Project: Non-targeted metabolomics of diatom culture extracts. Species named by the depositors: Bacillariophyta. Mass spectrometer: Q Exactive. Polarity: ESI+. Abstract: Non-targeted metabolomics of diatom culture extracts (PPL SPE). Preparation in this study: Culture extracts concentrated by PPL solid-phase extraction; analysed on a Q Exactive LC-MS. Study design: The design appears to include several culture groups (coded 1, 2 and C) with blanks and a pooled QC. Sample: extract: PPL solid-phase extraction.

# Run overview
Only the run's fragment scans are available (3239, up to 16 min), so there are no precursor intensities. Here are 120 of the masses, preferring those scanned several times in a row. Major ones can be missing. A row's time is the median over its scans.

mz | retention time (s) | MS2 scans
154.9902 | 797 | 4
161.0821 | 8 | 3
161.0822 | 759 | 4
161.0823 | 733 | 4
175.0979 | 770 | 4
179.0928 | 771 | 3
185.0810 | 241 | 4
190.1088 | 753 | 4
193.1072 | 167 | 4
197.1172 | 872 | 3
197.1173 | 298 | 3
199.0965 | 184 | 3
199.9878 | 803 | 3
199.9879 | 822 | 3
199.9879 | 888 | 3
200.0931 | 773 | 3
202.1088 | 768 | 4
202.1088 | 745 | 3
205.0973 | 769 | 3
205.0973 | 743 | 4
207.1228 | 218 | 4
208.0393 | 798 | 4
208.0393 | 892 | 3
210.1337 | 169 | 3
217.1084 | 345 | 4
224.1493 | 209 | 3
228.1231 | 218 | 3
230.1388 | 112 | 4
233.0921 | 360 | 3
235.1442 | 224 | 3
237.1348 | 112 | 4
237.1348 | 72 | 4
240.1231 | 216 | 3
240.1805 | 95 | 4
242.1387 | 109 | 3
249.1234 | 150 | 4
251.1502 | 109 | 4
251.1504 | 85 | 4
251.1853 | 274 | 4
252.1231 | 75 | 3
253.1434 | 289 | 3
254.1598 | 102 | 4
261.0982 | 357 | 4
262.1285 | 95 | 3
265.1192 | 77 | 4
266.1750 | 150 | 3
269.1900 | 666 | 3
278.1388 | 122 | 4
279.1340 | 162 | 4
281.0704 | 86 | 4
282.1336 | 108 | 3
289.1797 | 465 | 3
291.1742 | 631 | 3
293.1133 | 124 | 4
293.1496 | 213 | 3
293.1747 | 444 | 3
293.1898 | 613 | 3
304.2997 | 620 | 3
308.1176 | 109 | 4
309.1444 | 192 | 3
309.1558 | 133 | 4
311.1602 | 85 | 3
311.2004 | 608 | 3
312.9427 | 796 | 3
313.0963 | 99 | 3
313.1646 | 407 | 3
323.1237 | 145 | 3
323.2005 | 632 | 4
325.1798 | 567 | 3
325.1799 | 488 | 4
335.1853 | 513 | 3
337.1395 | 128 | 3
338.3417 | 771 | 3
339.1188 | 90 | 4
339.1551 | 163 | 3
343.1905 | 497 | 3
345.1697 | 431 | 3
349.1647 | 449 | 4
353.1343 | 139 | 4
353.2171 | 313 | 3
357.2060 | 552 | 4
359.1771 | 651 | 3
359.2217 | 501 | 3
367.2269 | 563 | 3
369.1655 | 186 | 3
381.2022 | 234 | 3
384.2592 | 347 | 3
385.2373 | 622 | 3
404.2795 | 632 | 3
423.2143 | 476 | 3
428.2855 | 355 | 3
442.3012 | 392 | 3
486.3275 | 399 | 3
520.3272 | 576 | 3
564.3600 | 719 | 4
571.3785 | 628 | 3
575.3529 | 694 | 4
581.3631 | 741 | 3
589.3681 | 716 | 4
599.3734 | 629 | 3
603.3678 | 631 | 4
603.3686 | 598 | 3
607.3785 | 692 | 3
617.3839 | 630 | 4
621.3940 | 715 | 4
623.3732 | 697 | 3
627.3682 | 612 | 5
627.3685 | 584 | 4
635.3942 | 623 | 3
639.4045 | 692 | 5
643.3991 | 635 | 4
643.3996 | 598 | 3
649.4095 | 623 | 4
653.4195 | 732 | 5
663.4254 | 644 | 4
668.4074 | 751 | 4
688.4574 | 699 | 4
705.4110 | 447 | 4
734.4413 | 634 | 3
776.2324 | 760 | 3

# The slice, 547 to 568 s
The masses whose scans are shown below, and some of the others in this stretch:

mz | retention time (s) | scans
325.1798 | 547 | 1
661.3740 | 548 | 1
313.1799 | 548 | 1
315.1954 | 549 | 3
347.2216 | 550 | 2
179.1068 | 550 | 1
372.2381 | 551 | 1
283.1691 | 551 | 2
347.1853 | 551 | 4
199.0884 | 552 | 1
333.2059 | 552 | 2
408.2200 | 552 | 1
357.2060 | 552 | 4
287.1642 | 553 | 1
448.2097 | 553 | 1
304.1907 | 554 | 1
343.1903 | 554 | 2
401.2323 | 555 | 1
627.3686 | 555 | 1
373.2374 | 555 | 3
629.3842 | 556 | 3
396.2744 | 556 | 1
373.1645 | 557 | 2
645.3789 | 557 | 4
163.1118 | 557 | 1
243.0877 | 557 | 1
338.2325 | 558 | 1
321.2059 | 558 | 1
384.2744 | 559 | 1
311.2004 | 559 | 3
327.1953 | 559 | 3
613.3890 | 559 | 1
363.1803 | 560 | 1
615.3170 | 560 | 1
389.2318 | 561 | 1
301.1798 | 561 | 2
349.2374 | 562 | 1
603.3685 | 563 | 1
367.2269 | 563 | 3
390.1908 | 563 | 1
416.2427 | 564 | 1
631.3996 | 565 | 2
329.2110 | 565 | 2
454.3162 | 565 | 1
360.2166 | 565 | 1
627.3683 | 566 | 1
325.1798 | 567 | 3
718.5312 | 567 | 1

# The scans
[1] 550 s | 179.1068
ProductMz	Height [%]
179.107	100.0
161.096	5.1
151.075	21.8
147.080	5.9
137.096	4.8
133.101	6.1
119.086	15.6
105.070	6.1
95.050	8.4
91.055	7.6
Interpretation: The ion is C11H15O2+. Confidence 1.00.
Peaks: 91.055 = C7H7+ loss of C4H8O2 | 95.050 = C6H7O+ loss of C5H8O | 105.070 = C8H9+ loss of C3H6O2 | 119.086 = C9H11+ loss of C2H4O2 | 137.096 = C9H13O+ loss of C2H2O | 147.080 = C10H11O+ loss of CH4O | 151.075 = C9H11O2+ loss of C2H4 | 161.096 = C11H13O+ loss of H2O | 179.107 = C11H15O2+ precursor

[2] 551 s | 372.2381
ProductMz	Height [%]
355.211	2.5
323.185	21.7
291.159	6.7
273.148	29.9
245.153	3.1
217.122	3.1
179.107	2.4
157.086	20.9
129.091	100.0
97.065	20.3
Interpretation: The ion is C19H34NO6+. Confidence 0.97.
Peaks: 97.065 = C6H9O+ | 129.091 = C7H13O2+ | 157.086 = C8H13O3+ | 273.148 = C17H21O3+ | 291.159 = C17H23O4+ | 323.185 = C18H27O5+

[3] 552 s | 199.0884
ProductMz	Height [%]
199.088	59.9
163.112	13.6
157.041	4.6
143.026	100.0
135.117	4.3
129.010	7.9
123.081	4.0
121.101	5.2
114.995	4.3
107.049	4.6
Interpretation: Likely formula C11H15ClO ([M+H]+, ion C11H16ClO+). Confidence 0.85.
Peaks: 107.049 = C7H7O+ loss of C4H9Cl | 114.995 = C5H4ClO+ loss of C6H12 | 129.010 = C6H6ClO+ loss of C5H10 | 135.117 = C10H15+ loss of CHClO | 143.026 = C7H8ClO+ loss of C4H8 | 157.041 = C8H10ClO+ loss of C3H6 | 163.112 = C11H15O+ loss of HCl | 199.088 = C11H16ClO+ precursor

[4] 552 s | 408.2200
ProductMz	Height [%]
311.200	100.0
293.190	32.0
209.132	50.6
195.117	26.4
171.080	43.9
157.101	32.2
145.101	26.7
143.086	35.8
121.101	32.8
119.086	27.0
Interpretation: Candidate ion formulas, none certain: C22H34NO4S+ 0.78. Top candidate: [M+H]+ of C22H33NO4S. Under C22H34NO4S+: assigned ions: 311.200 C21H27O2+, 293.190 C21H25O+, 209.132 C16H17+, 195.117 C15H15+, 171.080 C12H11O+, 157.101 C12H13+, 143.086 C11H11+, 119.086 C9H11+.

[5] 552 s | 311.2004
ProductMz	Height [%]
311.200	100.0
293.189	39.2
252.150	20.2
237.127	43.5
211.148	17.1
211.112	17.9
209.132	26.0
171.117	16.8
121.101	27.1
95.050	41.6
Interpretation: The ion is C21H27O2+. Confidence 1.00.
Peaks: 95.050 = C6H7O+ | 171.117 = C13H15+ loss of C8H12O2 | 209.132 = C16H17+ loss of C5H10O2 | 211.112 = C15H15O+ loss of C6H12O | 211.148 = C16H19+ loss of C5H8O2 | 237.127 = C17H17O+ loss of C4H10O | 252.150 = C18H20O+• | 293.189 = C21H25O+ loss of H2O | 311.200 = C21H27O2+ precursor

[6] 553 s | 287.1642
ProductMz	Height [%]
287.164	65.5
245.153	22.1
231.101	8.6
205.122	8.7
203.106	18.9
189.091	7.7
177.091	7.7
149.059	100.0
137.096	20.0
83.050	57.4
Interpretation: The ion is C18H23O3+. Confidence 1.00.
Peaks: 83.050 = C5H7O+ | 137.096 = C9H13O+ loss of C9H10O2 | 149.059 = C9H9O2+ loss of C9H14O | 177.091 = C11H13O2+ loss of C7H10O | 189.091 = C12H13O2+ loss of C6H10O | 203.106 = C13H15O2+ loss of C5H8O | 205.122 = C13H17O2+ loss of C5H6O | 231.101 = C14H15O3+ loss of C4H8 | 245.153 = C16H21O2+ loss of C2H2O | 287.164 = C18H23O3+ precursor

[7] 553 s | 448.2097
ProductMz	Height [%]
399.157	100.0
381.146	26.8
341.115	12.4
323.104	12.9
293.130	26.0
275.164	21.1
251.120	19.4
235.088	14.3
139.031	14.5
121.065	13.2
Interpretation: By mass alone: 121.065 C8H9O+.

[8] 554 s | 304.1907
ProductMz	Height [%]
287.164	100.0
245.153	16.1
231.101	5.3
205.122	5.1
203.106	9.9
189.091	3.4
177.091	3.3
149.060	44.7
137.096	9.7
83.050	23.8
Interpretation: The ion is C18H26NO3+. Confidence 1.00.
Peaks: 83.050 = C5H7O+ | 137.096 = C9H13O+ loss of C9H13NO2 | 149.060 = C9H9O2+ loss of C9H17NO | 203.106 = C13H15O2+ loss of C5H11NO | 205.122 = C13H17O2+ loss of C5H9NO | 231.101 = C14H15O3+ loss of C4H11N | 245.153 = C16H21O2+ loss of C2H5NO | 287.164 = C18H23O3+ loss of NH3

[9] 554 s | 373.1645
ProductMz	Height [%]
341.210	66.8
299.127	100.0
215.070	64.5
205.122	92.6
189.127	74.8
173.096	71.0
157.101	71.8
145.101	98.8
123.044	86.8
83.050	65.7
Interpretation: Best ion formula, uncertain: C21H25O6+. Confidence 0.82.
Peaks: 83.050 = C5H7O+ | 123.044 = C7H7O2+ | 157.101 = C12H13+ | 173.096 = C12H13O+ | 189.127 = C13H17O+ loss of C8H8O5 | 205.122 = C13H17O2+ loss of C8H8O4 | 215.070 = C13H11O3+ loss of C8H14O3 | 299.127 = C18H19O4+ loss of C3H6O2

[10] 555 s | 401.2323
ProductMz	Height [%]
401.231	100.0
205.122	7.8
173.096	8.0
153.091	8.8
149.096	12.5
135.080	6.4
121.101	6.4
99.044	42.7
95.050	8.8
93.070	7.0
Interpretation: The ion is C24H33O5+. Confidence 1.00.
Peaks: 93.070 = C7H9+ | 95.050 = C6H7O+ | 99.044 = C5H7O2+ | 153.091 = C9H13O2+ | 173.096 = C12H13O+ | 205.122 = C13H17O2+ loss of C11H16O3 | 401.231 = C24H33O5+ precursor

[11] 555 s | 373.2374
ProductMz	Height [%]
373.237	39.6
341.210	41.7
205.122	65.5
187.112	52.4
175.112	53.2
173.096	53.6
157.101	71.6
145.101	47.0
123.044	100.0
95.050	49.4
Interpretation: The ion is C23H33O4+. Confidence 0.93.
Peaks: 95.050 = C6H7O+ | 123.044 = C7H7O2+ | 157.101 = C12H13+ | 173.096 = C12H13O+ | 175.112 = C12H15O+ loss of C11H18O3 | 187.112 = C13H15O+ loss of C10H18O3 | 205.122 = C13H17O2+ loss of C10H16O2 | 341.210 = C22H29O3+ loss of CH4O | 373.237 = C23H33O4+ precursor

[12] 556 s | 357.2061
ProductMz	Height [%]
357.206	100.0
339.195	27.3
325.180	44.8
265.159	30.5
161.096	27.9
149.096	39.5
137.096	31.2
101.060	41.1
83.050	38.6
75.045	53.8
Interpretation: The ion is C22H29O4+. Confidence 1.00.
Peaks: 75.045 = C3H7O2+ | 83.050 = C5H7O+ | 101.060 = C5H9O2+ | 137.096 = C9H13O+ | 161.096 = C11H13O+ loss of C11H16O3 | 265.159 = C19H21O+ loss of C3H8O3 | 325.180 = C21H25O3+ loss of CH4O | 339.195 = C22H27O3+ loss of H2O | 357.206 = C22H29O4+ precursor

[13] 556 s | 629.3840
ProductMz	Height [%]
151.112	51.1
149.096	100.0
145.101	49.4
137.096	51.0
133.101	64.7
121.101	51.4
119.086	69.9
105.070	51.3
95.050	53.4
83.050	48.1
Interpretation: The ion is C40H53O6+. Confidence 0.97. Class: Prenol lipids.
Peaks: 83.050 = C5H7O+ | 95.050 = C6H7O+ | 105.070 = C8H9+ | 119.086 = C9H11+ | 137.096 = C9H13O+ | 151.112 = C10H15O+

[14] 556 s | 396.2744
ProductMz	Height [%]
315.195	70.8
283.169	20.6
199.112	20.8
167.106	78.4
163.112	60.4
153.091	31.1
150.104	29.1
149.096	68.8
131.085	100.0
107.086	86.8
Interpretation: The ion is C22H38NO5+. Confidence 1.00.
Peaks: 107.086 = C8H11+ | 131.085 = C10H11+ | 150.104 = C10H14O+• | 153.091 = C9H13O2+ | 163.112 = C11H15O+ | 167.106 = C10H15O2+ | 199.112 = C14H15O+ | 283.169 = C19H23O2+ | 315.195 = C20H27O3+

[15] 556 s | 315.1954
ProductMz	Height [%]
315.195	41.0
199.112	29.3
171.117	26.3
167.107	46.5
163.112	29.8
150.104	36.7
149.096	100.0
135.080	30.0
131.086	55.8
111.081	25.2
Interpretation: Likely formula C20H26O3 ([M+H]+, ion C20H27O3+). Confidence 0.78.
Peaks: 111.081 = C7H11O+ | 131.086 = C10H11+ loss of C10H16O3 | 150.104 = C10H14O+• | 163.112 = C11H15O+ loss of C9H12O2 | 167.107 = C10H15O2+ loss of C10H12O | 171.117 = C13H15+ loss of C7H12O3 | 199.112 = C14H15O+ loss of C6H12O2 | 315.195 = C20H27O3+ precursor

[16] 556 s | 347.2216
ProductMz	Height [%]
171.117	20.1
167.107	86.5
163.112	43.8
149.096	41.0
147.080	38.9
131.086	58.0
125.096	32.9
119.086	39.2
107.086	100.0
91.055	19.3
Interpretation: Likely formula C21H30O4 ([M+H]+, ion C21H31O4+). Confidence 0.85.
Peaks: 91.055 = C7H7+ | 107.086 = C8H11+ | 119.086 = C9H11+ | 125.096 = C8H13O+ | 131.086 = C10H11+ | 147.080 = C10H11O+ | 163.112 = C11H15O+ loss of C10H16O3 | 167.107 = C10H15O2+ loss of C11H16O2 | 171.117 = C13H15+ loss of C8H16O4

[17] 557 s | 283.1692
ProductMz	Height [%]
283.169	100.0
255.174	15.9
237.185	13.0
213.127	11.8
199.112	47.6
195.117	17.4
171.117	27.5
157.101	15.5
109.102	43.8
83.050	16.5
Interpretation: The ion is C19H23O2+. Confidence 1.00.
Peaks: 83.050 = C5H7O+ | 109.102 = C8H13+ loss of C11H10O2 | 157.101 = C12H13+ loss of C7H10O2 | 171.117 = C13H15+ loss of C6H8O2 | 195.117 = C15H15+ loss of C4H8O2 | 199.112 = C14H15O+ loss of C5H8O | 213.127 = C15H17O+ loss of C4H6O | 255.174 = C18H23O+ loss of CO | 283.169 = C19H23O2+ precursor

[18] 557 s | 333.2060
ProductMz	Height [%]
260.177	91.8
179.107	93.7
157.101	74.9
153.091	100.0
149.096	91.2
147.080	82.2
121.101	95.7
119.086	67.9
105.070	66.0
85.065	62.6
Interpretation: The ion is C20H29O4+. Confidence 1.00.
Peaks: 85.065 = C5H9O+ | 105.070 = C8H9+ | 119.086 = C9H11+ | 147.080 = C10H11O+ loss of C10H18O3 | 153.091 = C9H13O2+ loss of C11H16O2 | 157.101 = C12H13+ loss of C8H16O4 | 179.107 = C11H15O2+ loss of C9H14O2 | 260.177 = C17H24O2+•

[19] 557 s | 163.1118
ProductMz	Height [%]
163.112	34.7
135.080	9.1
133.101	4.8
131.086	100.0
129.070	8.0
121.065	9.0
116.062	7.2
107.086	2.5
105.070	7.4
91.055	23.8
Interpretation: The ion is C11H15O+. Confidence 1.00.
Peaks: 91.055 = C7H7+ loss of C4H8O | 105.070 = C8H9+ loss of C3H6O | 121.065 = C8H9O+ loss of C3H6 | 129.070 = C10H9+ | 131.086 = C10H11+ loss of CH4O | 163.112 = C11H15O+ precursor

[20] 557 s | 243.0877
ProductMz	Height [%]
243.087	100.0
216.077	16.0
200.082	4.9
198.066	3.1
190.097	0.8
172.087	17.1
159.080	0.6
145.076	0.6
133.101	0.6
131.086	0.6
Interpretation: C12H10N4O2, seen as [M+H]+. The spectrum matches lumichrome, c1(O)nc(O)nc2nc3cc(C)c(C)cc3nc12 (MSI level 2). Belongs to Organoheterocyclic compounds / Pteridines and derivatives.
Peaks: 172.087 = C10H10N3+ loss of C2HNO2 | 198.066 = C11H8N3O+ loss of CH3NO | 200.082 = C11H10N3O+ loss of HNCO | 216.077 = C11H10N3O2+ loss of HCN | 243.087 = C12H11N4O2+ precursor

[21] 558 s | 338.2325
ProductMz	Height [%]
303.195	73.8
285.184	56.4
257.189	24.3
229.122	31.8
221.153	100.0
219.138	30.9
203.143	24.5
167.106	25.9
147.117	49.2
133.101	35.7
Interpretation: The ion is C19H32NO4+. Confidence 1.00.
Peaks: 147.117 = C11H15+ loss of C8H17NO4 | 167.106 = C10H15O2+ loss of C9H17NO2 | 203.143 = C14H19O+ loss of C5H13NO3 | 219.138 = C14H19O2+ loss of C5H13NO2 | 221.153 = C14H21O2+ loss of C5H11NO2 | 257.189 = C18H25O+ | 285.184 = C19H25O2+ loss of 2 H2O + NH3 | 303.195 = C19H27O3+ loss of H2O + NH3

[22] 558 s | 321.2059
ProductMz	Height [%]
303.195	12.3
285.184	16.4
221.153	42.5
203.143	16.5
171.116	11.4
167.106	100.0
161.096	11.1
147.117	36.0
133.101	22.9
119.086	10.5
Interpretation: Likely formula C19H28O4 ([M+H]+, ion C19H29O4+). Confidence 0.85.
Peaks: 119.086 = C9H11+ | 147.117 = C11H15+ loss of C8H14O4 | 161.096 = C11H13O+ loss of C8H16O3 | 167.106 = C10H15O2+ loss of C9H14O2 | 171.116 = C13H15+ loss of C6H14O4 | 203.143 = C14H19O+ loss of C5H10O3 | 221.153 = C14H21O2+ loss of C5H8O2 | 285.184 = C19H25O2+ loss of 2 H2O | 303.195 = C19H27O3+ loss of H2O

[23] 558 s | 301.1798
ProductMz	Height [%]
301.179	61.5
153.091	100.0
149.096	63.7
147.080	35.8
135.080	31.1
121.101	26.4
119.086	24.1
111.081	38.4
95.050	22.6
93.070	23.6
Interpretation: The ion is C19H25O3+. Confidence 1.00.
Peaks: 93.070 = C7H9+ | 95.050 = C6H7O+ | 111.081 = C7H11O+ loss of C12H14O2 | 119.086 = C9H11+ loss of C10H14O3 | 147.080 = C10H11O+ loss of C9H14O2 | 153.091 = C9H13O2+ loss of C10H12O | 301.179 = C19H25O3+ precursor

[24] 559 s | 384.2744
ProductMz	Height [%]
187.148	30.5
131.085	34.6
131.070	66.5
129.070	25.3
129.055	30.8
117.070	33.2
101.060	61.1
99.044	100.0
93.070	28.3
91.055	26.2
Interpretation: Probably FA 20:4;O3 methyl ester, C21H34O5, as [M+NH4]+. Confidence 0.71.
Peaks: 91.055 = C7H7+ | 93.070 = C7H9+ | 99.044 = C5H7O2+ | 101.060 = C5H9O2+ | 117.070 = C9H9+ | 129.055 = C6H9O3+ | 129.070 = C10H9+ | 131.070 = C6H11O3+ | 131.085 = C10H11+ | 187.148 = C14H19+

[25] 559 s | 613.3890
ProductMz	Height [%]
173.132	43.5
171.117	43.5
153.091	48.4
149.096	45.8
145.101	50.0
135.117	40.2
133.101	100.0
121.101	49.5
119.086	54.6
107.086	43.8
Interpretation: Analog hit: Astaxanthin | CC(C=CC=C(C)C=CC1C(C)C(=O)C(=O)CC1(C)C)=CC=CC=C(C)C=CC=C(C)C=CC1C(C)C(=O)C(=O)CC1(C)C | [M+H]+ | delta +15.9949 | +O. Likely C40H52O5, observed as [M+H]+. The scaffold is a hypothesis.
Peaks: 107.086 = C8H11+ | 119.086 = C9H11+ | 135.117 = C10H15+ | 153.091 = C9H13O2+ | 171.117 = C13H15+ | 173.132 = C13H17+

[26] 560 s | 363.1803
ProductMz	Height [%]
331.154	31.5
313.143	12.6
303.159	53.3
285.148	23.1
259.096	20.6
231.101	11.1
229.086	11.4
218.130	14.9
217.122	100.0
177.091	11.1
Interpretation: Likely formula C20H26O6 ([M+H]+, ion C20H27O6+). Confidence 0.98.
Peaks: 177.091 = C11H13O2+ loss of C9H14O4 | 217.122 = C14H17O2+ loss of C6H10O4 | 218.130 = C14H18O2+• | 229.086 = C14H13O3+ loss of C6H14O3 | 231.101 = C14H15O3+ loss of C6H12O3 | 259.096 = C15H15O4+ loss of C5H12O2 | 285.148 = C18H21O3+ loss of C2H6O3 | 303.159 = C18H23O4+ loss of C2H4O2 | 313.143 = C19H21O4+ | 331.154 = C19H23O5+ loss of CH4O

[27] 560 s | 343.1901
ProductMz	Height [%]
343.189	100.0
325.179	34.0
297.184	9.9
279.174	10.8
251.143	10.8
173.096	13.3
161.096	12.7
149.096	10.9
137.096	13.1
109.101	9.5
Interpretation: The ion is C21H27O4+. Confidence 1.00.
Peaks: 109.101 = C8H13+ | 137.096 = C9H13O+ | 161.096 = C11H13O+ loss of C10H14O3 | 173.096 = C12H13O+ loss of C9H14O3 | 251.143 = C18H19O+ loss of C3H8O3 | 279.174 = C20H23O+ loss of CH2O2 + H2O | 297.184 = C20H25O2+ loss of CH2O2 | 325.179 = C21H25O3+ loss of H2O | 343.189 = C21H27O4+ precursor

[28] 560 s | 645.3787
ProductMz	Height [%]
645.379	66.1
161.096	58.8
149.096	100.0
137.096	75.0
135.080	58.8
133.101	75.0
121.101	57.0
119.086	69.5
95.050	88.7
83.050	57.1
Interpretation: Best ion formula, uncertain: C40H53O7+. Confidence 0.53.
Peaks: 83.050 = C5H7O+ | 95.050 = C6H7O+ | 119.086 = C9H11+ | 137.096 = C9H13O+ | 161.096 = C11H13O+ | 645.379 = C40H53O7+ precursor

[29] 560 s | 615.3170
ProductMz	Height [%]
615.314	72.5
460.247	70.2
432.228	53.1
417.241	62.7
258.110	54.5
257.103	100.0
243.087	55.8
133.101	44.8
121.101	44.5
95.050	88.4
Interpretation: By mass alone: 95.050 C6H7O+.

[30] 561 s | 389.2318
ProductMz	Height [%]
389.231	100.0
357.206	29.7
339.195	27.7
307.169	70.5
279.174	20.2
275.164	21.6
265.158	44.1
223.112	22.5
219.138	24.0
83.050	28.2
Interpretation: Probably not a sample metabolite as such: calcium adduct ion, CaC17H37N2O5+. Confidence 0.50.

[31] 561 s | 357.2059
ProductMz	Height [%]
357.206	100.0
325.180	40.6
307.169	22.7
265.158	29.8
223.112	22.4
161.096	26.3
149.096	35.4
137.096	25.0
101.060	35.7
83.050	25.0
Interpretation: The ion is C22H29O4+. Confidence 1.00.
Peaks: 83.050 = C5H7O+ | 101.060 = C5H9O2+ | 137.096 = C9H13O+ | 161.096 = C11H13O+ loss of C11H16O3 | 223.112 = C16H15O+ loss of C6H14O3 | 265.158 = C19H21O+ loss of C3H8O3 | 307.169 = C21H23O2+ | 325.180 = C21H25O3+ loss of CH4O | 357.206 = C22H29O4+ precursor

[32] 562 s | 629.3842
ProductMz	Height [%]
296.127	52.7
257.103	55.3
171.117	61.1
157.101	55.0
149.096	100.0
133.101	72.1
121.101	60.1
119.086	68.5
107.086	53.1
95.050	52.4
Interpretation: Likely formula C40H52O6 ([M+H]+, ion C40H53O6+). Confidence 0.93. Class: Prenol lipids.
Peaks: 95.050 = C6H7O+ | 107.086 = C8H11+ | 119.086 = C9H11+ | 157.101 = C12H13+ | 171.117 = C13H15+

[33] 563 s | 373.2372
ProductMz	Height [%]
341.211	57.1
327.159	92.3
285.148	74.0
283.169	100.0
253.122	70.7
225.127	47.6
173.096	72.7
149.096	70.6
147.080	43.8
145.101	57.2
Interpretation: Best ion formula, uncertain: C23H33O4+. Confidence 0.84.
Peaks: 147.080 = C10H11O+ | 173.096 = C12H13O+ | 225.127 = C16H17O+ loss of C7H16O3 | 283.169 = C19H23O2+ loss of C4H10O2 | 285.148 = C18H21O3+ loss of C5H12O | 341.211 = C22H29O3+ loss of CH4O

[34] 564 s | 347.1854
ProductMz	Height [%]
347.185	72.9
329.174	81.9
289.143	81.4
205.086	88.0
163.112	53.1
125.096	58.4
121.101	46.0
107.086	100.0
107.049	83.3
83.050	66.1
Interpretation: The ion is C20H27O5+. Confidence 1.00.
Peaks: 83.050 = C5H7O+ | 107.049 = C7H7O+ | 107.086 = C8H11+ | 125.096 = C8H13O+ | 163.112 = C11H15O+ loss of C9H12O4 | 205.086 = C12H13O3+ loss of C8H14O2 | 289.143 = C17H21O4+ loss of C3H6O | 329.174 = C20H25O4+ loss of H2O | 347.185 = C20H27O5+ precursor

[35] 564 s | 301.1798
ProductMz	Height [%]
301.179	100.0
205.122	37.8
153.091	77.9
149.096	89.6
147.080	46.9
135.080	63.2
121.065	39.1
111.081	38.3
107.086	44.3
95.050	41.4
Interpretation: The ion is C19H25O3+. Confidence 1.00.
Peaks: 95.050 = C6H7O+ | 107.086 = C8H11+ loss of C11H14O3 | 111.081 = C7H11O+ loss of C12H14O2 | 121.065 = C8H9O+ loss of C11H16O2 | 147.080 = C10H11O+ loss of C9H14O2 | 153.091 = C9H13O2+ loss of C10H12O | 205.122 = C13H17O2+ loss of C6H8O | 301.179 = C19H25O3+ precursor

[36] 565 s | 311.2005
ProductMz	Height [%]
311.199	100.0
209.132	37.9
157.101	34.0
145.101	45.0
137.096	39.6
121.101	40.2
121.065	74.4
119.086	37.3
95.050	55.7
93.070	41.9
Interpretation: The ion is C21H27O2+. Confidence 1.00.
Peaks: 93.070 = C7H9+ | 95.050 = C6H7O+ | 119.086 = C9H11+ loss of C12H16O2 | 121.065 = C8H9O+ loss of C13H18O | 137.096 = C9H13O+ loss of C12H14O | 157.101 = C12H13+ loss of C9H14O2 | 209.132 = C16H17+ loss of C5H10O2 | 311.199 = C21H27O2+ precursor

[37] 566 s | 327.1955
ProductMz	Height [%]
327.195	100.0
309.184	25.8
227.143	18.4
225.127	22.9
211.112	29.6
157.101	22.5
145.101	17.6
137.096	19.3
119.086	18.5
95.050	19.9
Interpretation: The ion is C21H27O3+. Confidence 1.00.
Peaks: 95.050 = C6H7O+ | 119.086 = C9H11+ | 137.096 = C9H13O+ loss of C12H14O2 | 157.101 = C12H13+ loss of C9H14O3 | 211.112 = C15H15O+ loss of C6H12O2 | 225.127 = C16H17O+ loss of C5H10O2 | 227.143 = C16H19O+ loss of C5H8O2 | 309.184 = C21H25O2+ loss of H2O | 327.195 = C21H27O3+ precursor

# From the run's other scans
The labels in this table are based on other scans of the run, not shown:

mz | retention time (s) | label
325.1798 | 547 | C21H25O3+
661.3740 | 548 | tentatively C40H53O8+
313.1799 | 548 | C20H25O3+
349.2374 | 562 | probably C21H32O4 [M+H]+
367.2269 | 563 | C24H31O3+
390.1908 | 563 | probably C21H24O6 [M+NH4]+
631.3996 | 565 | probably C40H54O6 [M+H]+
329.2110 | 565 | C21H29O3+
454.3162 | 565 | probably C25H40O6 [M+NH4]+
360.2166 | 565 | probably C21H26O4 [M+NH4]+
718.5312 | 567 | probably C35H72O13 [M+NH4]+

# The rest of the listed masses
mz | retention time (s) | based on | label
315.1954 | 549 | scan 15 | probably C20H26O3 [M+H]+
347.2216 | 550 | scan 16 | probably C21H30O4 [M+H]+
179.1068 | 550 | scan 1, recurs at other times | C11H15O2+ (perhaps background, or a peak's tail)
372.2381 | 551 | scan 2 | C19H34NO6+
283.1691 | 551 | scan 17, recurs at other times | C19H23O2+ (perhaps background, or a peak's tail)
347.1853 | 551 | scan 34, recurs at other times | C20H27O5+ (perhaps background, or a peak's tail)
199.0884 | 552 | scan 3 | probably C11H15ClO [M+H]+
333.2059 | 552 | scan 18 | C20H29O4+
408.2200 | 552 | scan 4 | not assigned
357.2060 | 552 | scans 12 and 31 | C22H29O4+
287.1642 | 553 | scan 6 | C18H23O3+
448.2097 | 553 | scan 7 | not assigned
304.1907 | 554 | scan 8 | C18H26NO3+
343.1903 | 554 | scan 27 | C21H27O4+
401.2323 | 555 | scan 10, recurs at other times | C24H33O5+ (perhaps background, or a peak's tail)
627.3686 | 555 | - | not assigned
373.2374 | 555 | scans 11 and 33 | C23H33O4+
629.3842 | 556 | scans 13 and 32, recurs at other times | probably C40H52O6 [M+H]+ (perhaps background, or a peak's tail)
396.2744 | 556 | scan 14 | C22H38NO5+
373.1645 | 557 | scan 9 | tentatively C21H25O6+
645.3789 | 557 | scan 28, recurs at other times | tentatively C40H53O7+ (perhaps background, or a peak's tail)
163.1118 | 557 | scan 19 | C11H15O+
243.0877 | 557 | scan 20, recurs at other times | putatively lumichrome, C12H10N4O2 [M+H]+ (perhaps background, or a peak's tail)
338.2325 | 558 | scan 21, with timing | probably [M+NH4]+ of the molecule that gives 321.2059 (C19H28O4)
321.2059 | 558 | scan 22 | probably C19H28O4 [M+H]+
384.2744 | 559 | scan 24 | likely FA 20:4;O3 methyl ester, C21H34O5 [M+NH4]+
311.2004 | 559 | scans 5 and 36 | C21H27O2+
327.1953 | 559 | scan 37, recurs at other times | C21H27O3+ (perhaps background, or a peak's tail)
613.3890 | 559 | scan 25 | probably C40H52O5 [M+H]+
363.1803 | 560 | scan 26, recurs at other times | probably C20H26O6 [M+H]+ (perhaps background, or a peak's tail)
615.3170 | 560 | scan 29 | not assigned
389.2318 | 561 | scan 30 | probably a calcium adduct ion
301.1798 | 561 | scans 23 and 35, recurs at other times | C19H25O3+ (perhaps background, or a peak's tail)
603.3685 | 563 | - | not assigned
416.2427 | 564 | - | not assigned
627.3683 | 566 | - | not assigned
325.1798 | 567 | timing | probably [M+H-H2O]+ of the molecule that gives 360.2166 (C21H26O4)

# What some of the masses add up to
- At 558 s, 2 masses probably come from one molecule, C19H28O4: 321.2059 [M+H]+ and 338.2325 [M+NH4]+.
- At 565 s, 2 masses probably come from one molecule, C21H26O4: 360.2166 [M+NH4]+ and 325.1798 [M+H-H2O]+.